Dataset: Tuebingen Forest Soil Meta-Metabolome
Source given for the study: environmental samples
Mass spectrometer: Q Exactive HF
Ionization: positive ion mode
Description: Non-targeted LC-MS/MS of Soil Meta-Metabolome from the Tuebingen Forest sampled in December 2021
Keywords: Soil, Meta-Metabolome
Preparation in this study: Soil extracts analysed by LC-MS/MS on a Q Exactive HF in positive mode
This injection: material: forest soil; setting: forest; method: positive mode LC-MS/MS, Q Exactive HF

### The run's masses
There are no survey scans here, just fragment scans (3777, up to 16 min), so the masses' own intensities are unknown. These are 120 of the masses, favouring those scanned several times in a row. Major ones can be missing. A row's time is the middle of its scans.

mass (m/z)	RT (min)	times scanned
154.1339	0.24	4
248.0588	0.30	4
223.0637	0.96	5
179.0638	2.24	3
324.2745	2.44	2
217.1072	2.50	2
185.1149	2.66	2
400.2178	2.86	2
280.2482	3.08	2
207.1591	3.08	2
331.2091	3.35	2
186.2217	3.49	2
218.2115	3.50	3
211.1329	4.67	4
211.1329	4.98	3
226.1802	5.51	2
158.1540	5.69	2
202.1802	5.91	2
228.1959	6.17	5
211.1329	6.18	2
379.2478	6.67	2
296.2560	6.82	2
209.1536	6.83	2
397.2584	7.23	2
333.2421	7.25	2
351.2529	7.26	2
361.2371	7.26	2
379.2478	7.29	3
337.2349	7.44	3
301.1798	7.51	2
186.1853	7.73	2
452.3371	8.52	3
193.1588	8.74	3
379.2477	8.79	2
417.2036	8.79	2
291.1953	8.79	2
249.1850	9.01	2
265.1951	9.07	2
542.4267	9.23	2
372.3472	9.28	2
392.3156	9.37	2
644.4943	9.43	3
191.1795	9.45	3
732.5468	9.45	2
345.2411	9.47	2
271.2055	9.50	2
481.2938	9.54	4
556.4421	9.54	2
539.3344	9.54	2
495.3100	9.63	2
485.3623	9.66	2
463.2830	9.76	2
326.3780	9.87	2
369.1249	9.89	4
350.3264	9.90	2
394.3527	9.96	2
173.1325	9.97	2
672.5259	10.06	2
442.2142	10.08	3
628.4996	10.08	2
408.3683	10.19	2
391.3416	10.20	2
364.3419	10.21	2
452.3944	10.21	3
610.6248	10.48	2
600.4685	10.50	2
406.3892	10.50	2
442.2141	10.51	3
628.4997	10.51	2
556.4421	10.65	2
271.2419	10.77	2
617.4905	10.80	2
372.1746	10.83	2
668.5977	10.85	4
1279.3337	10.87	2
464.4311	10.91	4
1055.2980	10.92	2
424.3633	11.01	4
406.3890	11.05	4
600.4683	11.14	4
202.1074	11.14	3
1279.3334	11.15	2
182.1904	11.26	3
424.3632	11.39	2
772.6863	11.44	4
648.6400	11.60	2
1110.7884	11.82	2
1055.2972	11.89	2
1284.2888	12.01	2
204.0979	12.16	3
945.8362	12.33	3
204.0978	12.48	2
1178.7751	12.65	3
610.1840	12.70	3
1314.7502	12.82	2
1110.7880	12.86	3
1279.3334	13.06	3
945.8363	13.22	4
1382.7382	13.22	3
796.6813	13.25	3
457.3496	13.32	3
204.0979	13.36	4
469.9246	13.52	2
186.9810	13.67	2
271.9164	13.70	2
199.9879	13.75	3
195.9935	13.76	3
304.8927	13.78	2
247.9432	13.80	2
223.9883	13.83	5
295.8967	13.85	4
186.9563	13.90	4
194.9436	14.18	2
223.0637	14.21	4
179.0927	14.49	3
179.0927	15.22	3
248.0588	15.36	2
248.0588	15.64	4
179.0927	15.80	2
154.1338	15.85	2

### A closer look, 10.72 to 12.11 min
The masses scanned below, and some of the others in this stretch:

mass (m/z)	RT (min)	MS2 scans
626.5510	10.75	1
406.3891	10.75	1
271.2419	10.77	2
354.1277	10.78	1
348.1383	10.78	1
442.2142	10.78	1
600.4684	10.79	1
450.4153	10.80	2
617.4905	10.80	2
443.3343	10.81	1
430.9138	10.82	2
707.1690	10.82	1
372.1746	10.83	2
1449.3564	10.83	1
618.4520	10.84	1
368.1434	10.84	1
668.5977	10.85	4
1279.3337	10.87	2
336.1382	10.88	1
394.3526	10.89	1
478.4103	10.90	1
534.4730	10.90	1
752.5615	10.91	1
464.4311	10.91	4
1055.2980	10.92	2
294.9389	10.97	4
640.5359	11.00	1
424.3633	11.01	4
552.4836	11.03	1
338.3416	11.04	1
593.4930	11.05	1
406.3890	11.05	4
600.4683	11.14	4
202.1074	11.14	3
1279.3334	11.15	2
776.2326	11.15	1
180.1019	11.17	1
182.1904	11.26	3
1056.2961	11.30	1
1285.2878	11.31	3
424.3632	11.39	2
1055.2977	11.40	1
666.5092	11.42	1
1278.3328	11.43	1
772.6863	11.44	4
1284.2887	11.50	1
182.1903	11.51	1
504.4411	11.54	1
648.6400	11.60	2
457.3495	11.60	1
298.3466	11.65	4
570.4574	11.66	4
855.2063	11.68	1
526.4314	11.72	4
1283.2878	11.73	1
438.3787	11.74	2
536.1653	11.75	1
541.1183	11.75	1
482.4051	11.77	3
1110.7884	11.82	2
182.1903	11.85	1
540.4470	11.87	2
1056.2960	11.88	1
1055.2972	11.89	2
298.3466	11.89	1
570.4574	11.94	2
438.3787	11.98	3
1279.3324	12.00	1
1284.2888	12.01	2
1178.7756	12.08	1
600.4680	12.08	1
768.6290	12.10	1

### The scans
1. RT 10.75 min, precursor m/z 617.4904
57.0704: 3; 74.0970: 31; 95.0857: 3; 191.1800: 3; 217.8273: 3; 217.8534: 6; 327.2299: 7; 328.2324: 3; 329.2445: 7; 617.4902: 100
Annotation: Small ions: 95.0857 C7H11+, 74.0970 C4H12N+, 57.0704 C4H9+. No formula scored well. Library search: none.

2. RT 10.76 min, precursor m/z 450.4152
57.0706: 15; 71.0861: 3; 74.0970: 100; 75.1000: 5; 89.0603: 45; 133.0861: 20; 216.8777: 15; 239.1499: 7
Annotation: Best ion formula, uncertain: C25H56NO5+. Confidence 0.66.
Peaks: m/z 57.0706 C4H9+

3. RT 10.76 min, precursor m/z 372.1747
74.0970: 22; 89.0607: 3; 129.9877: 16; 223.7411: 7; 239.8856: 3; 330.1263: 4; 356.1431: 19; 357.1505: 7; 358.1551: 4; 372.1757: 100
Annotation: Small ions: 74.0970 C4H12N+. Ranked ion formulas (unconfirmed): C20H26N3O2S+, score 0.20. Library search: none.

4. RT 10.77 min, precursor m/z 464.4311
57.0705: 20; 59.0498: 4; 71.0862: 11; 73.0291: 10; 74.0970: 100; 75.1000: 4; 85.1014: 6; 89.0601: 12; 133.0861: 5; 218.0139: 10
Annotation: Small ions: 133.0861 C6H13O3+, 89.0601 C4H9O2+, 85.1014 C6H13+, 74.0970 C4H12N+. No formula scored well. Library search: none.

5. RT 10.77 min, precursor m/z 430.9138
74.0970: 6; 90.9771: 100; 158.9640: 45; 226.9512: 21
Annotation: Reads as salt cluster ion. Confidence 0.84.

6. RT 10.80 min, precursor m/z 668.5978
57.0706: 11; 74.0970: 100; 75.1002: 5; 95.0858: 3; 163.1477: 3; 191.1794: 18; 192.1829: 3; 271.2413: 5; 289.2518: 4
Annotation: Ranked ion formulas (unconfirmed): C44H78NO3+, score 0.80. Assuming C44H78NO3+: assigned ions: 191.1794 C14H23+, 57.0706 C4H9+. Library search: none.

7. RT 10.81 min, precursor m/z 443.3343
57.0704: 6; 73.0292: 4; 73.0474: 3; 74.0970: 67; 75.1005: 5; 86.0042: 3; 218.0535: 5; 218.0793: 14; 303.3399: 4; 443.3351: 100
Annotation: The ion is C23H48NaO6+. This ion alone may not settle the call.

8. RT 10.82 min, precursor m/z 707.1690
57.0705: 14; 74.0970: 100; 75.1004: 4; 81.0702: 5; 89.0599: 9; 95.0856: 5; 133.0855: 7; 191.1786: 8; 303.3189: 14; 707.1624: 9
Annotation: Small ions: 95.0856 C7H11+, 89.0599 C4H9O2+, 74.0970 C4H12N+, 57.0705 C4H9+. No formula scored well. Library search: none.

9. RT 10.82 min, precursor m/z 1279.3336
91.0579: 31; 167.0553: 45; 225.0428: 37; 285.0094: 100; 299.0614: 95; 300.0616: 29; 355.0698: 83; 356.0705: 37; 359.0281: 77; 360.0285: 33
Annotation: Reads as siloxane background ion. Confidence 0.95.

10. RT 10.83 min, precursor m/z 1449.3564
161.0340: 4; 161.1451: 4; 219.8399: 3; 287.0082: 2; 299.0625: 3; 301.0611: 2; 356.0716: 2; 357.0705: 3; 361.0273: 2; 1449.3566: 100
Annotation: No formula scored well. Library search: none.

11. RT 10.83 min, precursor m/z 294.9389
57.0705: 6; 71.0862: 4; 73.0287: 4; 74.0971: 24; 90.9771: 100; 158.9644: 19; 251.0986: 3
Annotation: Reads as salt cluster ion. Confidence 0.80.

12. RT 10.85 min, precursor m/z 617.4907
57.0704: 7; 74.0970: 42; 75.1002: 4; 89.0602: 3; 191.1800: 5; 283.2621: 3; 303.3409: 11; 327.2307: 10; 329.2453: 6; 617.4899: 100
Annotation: Small ions: 89.0602 C4H9O2+, 74.0970 C4H12N+, 57.0704 C4H9+. No formula scored well. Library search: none.

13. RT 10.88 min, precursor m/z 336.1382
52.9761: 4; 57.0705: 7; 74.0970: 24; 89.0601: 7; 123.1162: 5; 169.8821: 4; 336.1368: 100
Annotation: Small ions: 89.0601 C4H9O2+, 74.0970 C4H12N+. No formula scored well. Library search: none.

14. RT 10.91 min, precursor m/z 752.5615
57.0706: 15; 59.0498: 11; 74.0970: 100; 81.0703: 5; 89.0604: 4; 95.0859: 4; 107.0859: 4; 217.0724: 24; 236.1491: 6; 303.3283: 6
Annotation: Small ions: 81.0703 C6H9+, 74.0970 C4H12N+. No formula scored well. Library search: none.

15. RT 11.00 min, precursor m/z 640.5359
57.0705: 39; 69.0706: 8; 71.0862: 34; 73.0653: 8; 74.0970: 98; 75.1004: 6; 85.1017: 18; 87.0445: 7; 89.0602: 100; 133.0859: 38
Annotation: The ion is C34H74NO9+. Confidence 0.98. Class: Organooxygen compounds.
Peaks: m/z 87.0445 C4H7O2+ | m/z 85.1017 C6H13+ | m/z 73.0653 C4H9O+ | m/z 71.0862 C5H11+ | m/z 69.0706 C5H9+ | m/z 57.0705 C4H9+

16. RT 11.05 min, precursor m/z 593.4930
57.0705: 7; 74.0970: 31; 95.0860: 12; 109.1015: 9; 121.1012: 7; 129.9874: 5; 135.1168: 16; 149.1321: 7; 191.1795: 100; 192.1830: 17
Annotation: Small ions: 135.1168 C10H15+, 121.1012 C9H13+, 109.1015 C8H13+, 95.0860 C7H11+, 74.0970 C4H12N+. Ranked ion formulas (unconfirmed): C32H69N2O5S+, score 0.13. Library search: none.

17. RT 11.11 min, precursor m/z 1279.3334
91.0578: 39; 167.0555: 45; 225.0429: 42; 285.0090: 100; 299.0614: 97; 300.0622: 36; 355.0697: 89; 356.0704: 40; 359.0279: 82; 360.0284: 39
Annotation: Reads as siloxane background ion. Confidence 0.95.

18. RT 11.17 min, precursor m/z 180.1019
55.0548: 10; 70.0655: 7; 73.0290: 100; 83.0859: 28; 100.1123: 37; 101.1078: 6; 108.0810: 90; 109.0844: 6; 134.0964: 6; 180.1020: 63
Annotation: The ion is C10H14NO2+. Confidence 1.00.
Peaks: m/z 180.1020 C10H14NO2+ precursor | m/z 134.0964 C9H12N+ | m/z 108.0810 C7H10N+ | m/z 83.0859 C6H11+ | m/z 73.0290 C3H5O2+ | m/z 70.0655 C4H8N+ | m/z 55.0548 C4H7+

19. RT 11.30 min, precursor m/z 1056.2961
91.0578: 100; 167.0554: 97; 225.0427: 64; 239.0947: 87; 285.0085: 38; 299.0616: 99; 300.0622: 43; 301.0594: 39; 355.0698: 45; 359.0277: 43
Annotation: Reads as siloxane background ion. Confidence 0.95.

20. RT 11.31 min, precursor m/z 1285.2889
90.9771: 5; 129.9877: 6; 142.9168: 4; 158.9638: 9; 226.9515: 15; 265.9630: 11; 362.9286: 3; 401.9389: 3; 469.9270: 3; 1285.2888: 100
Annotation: No formula scored well. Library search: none.

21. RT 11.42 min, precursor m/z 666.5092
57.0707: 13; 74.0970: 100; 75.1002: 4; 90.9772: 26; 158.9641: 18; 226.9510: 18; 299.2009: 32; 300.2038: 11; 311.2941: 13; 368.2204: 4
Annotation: Best ion formula, uncertain: C40H69NNaO5+. This ion alone may not settle the call. Confidence 0.83.
Peaks: m/z 299.2009 C20H27O2+ | m/z 74.0970 C4H12N+ | m/z 57.0707 C4H9+

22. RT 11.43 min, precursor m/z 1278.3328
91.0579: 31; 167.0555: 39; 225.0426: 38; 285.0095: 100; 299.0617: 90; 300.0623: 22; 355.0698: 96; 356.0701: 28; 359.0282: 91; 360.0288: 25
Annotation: Reads as siloxane background ion. Confidence 0.95.

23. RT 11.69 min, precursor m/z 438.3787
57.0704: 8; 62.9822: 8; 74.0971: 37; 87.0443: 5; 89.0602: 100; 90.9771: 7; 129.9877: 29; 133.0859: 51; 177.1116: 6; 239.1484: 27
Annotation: The ion is C23H52NO6+. Confidence 0.97. Class: Organooxygen compounds.
Peaks: m/z 87.0443 C4H7O2+ | m/z 57.0704 C4H9+

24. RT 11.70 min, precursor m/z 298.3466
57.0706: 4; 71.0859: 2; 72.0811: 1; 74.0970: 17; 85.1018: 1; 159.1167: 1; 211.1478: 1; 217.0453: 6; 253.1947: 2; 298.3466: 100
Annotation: The ion is C20H44N+. Confidence 1.00. Class: Organonitrogen compounds.
Peaks: m/z 298.3466 C20H44N+ precursor | m/z 85.1018 C6H13+ | m/z 74.0970 C4H12N+ | m/z 72.0811 C4H10N+ | m/z 71.0859 C5H11+ | m/z 57.0706 C4H9+

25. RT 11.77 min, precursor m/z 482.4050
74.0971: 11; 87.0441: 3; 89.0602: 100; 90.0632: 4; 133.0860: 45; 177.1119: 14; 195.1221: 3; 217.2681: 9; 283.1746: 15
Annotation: Likely formula C25H52O7 ([M+NH4]+, ion C25H56NO7+). Confidence 0.90. Class: Organooxygen compounds.
Structure candidates for C25H52O7 [M+NH4]+, most likely first: CCCCCCCCCCCCCOCCOCCOCCOCCOCCOCCO (0.28) | CCCCCCCCCCCC(C)OCCOCCOCCOCCOCCOCCO (in silico) (0.06) | other (0.66)

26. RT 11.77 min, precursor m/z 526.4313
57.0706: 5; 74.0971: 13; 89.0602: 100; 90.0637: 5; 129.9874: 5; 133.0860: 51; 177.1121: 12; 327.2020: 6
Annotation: Likely formula C27H56O8 ([M+NH4]+, ion C27H60NO8+). Confidence 0.95. Class: Organooxygen compounds.
Structure candidates for C27H56O8 [M+NH4]+, most likely first: CCCCCCCCCCCCCOCCOCCOCCOCCOCCOCCOCCO (0.19) | CCCCCCCCCCCC(C)OCCOCCOCCOCCOCCOCCOCCO (in silico) (0.10) | other (0.71)
Peaks: m/z 327.2020 C14H31O8+ | m/z 57.0706 C4H9+

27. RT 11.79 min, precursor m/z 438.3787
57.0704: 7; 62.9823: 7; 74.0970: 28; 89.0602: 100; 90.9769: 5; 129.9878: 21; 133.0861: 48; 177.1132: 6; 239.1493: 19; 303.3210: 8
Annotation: The ion is C23H52NO6+. Confidence 0.97. Class: Organooxygen compounds.
Peaks: m/z 239.1493 C10H23O6+ | m/z 57.0704 C4H9+

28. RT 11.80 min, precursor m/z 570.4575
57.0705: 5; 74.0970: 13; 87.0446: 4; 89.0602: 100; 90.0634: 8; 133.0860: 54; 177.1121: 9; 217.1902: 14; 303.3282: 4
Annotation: Likely formula C29H60O9 ([M+NH4]+, ion C29H64NO9+). Confidence 0.94. Class: Organooxygen compounds.
Structure candidates for C29H60O9 [M+NH4]+, most likely first: CCCCCCCCCCCC(C)OCCOCCOCCOCCOCCOCCOCCOCCO (0.26) | CCCCCCCCCCCCCOCCOCCOCCOCCOCCOCCOCCOCCO (0.14) | CCCCCCCCCCC(CC)OCCOCCOCCOCCOCCOCCOCCOCCO (in silico) (0.04) | CCCCCCC(CCCCCC)OCCOCCOCCOCCOCCOCCOCCOCCO (in silico) (0.03) | other (0.53)
Peaks: m/z 177.1121 C8H17O4+ | m/z 133.0860 C6H13O3+ | m/z 89.0602 C4H9O2+ | m/z 87.0446 C4H7O2+ | m/z 57.0705 C4H9+

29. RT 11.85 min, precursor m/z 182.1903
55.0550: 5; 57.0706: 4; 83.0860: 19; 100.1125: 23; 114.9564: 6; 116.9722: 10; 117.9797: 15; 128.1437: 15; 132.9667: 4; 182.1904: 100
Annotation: The ion is C12H24N+. Confidence 1.00. Class: Organonitrogen compounds.
Peaks: m/z 182.1904 C12H24N+ precursor | m/z 128.1437 C8H18N+ | m/z 100.1125 C6H14N+ | m/z 83.0860 C6H11+ | m/z 57.0706 C4H9+ | m/z 55.0550 C4H7+

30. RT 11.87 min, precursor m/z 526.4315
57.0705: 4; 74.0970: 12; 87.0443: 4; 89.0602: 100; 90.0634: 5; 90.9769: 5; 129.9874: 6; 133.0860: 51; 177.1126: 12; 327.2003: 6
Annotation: Likely formula C27H56O8 ([M+NH4]+, ion C27H60NO8+). Confidence 0.95. Class: Organooxygen compounds.
Structure candidates for C27H56O8 [M+NH4]+, most likely first: CCCCCCCCCCCCCOCCOCCOCCOCCOCCOCCOCCO (0.19) | CCCCCCCCCCCC(C)OCCOCCOCCOCCOCCOCCOCCO (in silico) (0.10) | other (0.71)
Peaks: m/z 57.0705 C4H9+

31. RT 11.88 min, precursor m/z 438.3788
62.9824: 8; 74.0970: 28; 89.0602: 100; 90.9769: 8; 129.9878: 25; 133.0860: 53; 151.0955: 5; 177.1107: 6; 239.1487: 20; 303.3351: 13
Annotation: The ion is C23H52NO6+. Confidence 0.97. Class: Organooxygen compounds.
Peaks: m/z 239.1487 C10H23O6+

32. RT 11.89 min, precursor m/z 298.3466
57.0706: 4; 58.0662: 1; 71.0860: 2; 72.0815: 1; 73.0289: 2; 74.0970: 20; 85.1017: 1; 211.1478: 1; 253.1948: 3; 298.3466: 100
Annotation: The ion is C20H44N+. Confidence 1.00. Class: Organonitrogen compounds.
Peaks: m/z 298.3466 C20H44N+ precursor | m/z 85.1017 C6H13+ | m/z 74.0970 C4H12N+ | m/z 72.0815 C4H10N+ | m/z 71.0860 C5H11+ | m/z 58.0662 C3H8N+ | m/z 57.0706 C4H9+

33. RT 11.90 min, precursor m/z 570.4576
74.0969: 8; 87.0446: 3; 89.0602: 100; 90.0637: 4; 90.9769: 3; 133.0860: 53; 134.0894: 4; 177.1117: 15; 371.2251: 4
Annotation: Likely formula C29H60O9 ([M+NH4]+, ion C29H64NO9+). Confidence 0.95. Class: Organooxygen compounds.
Structure candidates for C29H60O9 [M+NH4]+, most likely first: CCCCCCCCCCCC(C)OCCOCCOCCOCCOCCOCCOCCOCCO (0.26) | CCCCCCCCCCCCCOCCOCCOCCOCCOCCOCCOCCOCCO (0.14) | CCCCCCCCCCC(CC)OCCOCCOCCOCCOCCOCCOCCOCCO (in silico) (0.04) | CCCCCCC(CCCCCC)OCCOCCOCCOCCOCCOCCOCCOCCO (in silico) (0.03) | other (0.53)
Peaks: m/z 177.1117 C8H17O4+ | m/z 133.0860 C6H13O3+ | m/z 89.0602 C4H9O2+

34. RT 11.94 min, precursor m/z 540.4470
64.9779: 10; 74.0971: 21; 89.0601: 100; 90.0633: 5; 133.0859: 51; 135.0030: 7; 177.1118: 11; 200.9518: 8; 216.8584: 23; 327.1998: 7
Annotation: The ion is C28H62NO8+. Confidence 0.94. Class: Organooxygen compounds.

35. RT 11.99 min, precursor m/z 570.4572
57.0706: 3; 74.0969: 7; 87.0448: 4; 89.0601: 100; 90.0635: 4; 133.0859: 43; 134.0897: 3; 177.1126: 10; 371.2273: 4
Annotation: Likely formula C29H60O9 ([M+NH4]+, ion C29H64NO9+). Confidence 0.95. Class: Organooxygen compounds.
Structure candidates for C29H60O9 [M+NH4]+, most likely first: CCCCCCCCCCCC(C)OCCOCCOCCOCCOCCOCCOCCOCCO (0.26) | CCCCCCCCCCCCCOCCOCCOCCOCCOCCOCCOCCOCCO (0.14) | CCCCCCCCCCC(CC)OCCOCCOCCOCCOCCOCCOCCOCCO (in silico) (0.04) | CCCCCCC(CCCCCC)OCCOCCOCCOCCOCCOCCOCCOCCO (in silico) (0.03) | other (0.53)
Peaks: m/z 371.2273 C16H35O9+ | m/z 177.1126 C8H17O4+ | m/z 133.0859 C6H13O3+ | m/z 89.0601 C4H9O2+ | m/z 87.0448 C4H7O2+

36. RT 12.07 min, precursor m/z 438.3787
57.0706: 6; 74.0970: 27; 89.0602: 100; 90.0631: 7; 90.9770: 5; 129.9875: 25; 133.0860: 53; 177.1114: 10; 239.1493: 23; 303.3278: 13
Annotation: The ion is C23H52NO6+. Confidence 0.97. Class: Organooxygen compounds.
Peaks: m/z 239.1493 C10H23O6+ | m/z 57.0706 C4H9+

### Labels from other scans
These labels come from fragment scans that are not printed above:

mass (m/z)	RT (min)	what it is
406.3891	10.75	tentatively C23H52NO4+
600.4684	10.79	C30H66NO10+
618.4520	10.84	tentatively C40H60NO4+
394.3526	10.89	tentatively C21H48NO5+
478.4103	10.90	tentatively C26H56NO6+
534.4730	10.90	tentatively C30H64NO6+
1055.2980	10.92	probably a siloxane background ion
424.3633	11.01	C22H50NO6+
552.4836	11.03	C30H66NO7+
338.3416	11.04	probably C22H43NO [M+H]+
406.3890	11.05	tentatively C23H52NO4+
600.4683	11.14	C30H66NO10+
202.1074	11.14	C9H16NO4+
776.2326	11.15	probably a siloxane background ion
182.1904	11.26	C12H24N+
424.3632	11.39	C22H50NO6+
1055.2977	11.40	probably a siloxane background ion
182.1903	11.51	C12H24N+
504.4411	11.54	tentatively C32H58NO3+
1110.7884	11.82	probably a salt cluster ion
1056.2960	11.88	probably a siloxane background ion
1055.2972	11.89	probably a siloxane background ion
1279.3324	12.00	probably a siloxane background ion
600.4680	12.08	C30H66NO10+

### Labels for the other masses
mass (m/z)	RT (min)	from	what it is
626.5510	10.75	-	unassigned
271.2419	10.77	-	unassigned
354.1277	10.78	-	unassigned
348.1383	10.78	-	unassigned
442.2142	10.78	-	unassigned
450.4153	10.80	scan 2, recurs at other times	tentatively C25H56NO5+ (perhaps background, or a peak's tail)
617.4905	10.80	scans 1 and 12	unassigned
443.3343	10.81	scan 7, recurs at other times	probably C23H48NaO6+ (perhaps background, or a peak's tail)
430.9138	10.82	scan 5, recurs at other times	probably a salt cluster ion (perhaps background, or a peak's tail)
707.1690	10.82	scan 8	unassigned
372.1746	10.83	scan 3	unassigned
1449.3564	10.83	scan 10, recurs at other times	unassigned (perhaps background, or a peak's tail)
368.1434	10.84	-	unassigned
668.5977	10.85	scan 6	unassigned
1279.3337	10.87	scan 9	probably a siloxane background ion
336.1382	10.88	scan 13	unassigned
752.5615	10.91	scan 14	unassigned
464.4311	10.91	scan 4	unassigned
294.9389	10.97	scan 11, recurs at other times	probably a salt cluster ion (perhaps background, or a peak's tail)
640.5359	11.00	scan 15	C34H74NO9+
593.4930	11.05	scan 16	unassigned
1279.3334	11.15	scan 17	probably a siloxane background ion
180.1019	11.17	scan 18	C10H14NO2+
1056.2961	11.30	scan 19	probably a siloxane background ion
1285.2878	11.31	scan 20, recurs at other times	unassigned (perhaps background, or a peak's tail)
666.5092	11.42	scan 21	tentatively C40H69NNaO5+
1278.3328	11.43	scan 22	probably a siloxane background ion
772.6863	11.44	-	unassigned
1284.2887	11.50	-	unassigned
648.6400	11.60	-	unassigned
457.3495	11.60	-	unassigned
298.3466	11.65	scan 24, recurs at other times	C20H44N+ (perhaps background, or a peak's tail)
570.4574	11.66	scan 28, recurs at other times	probably C29H60O9 [M+NH4]+ (perhaps background, or a peak's tail)
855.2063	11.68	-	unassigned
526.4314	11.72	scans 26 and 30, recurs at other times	probably C27H56O8 [M+NH4]+ (perhaps background, or a peak's tail)
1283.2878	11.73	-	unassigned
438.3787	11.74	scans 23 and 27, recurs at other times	C23H52NO6+ (perhaps background, or a peak's tail)
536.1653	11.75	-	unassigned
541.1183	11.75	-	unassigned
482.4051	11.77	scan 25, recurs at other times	probably C25H52O7 [M+NH4]+ (perhaps background, or a peak's tail)
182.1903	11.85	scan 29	C12H24N+
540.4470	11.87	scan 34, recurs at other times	C28H62NO8+ (perhaps background, or a peak's tail)
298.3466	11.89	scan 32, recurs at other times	C20H44N+ (perhaps background, or a peak's tail)
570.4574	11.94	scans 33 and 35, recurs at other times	probably C29H60O9 [M+NH4]+ (perhaps background, or a peak's tail)
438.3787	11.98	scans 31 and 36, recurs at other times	C23H52NO6+ (perhaps background, or a peak's tail)
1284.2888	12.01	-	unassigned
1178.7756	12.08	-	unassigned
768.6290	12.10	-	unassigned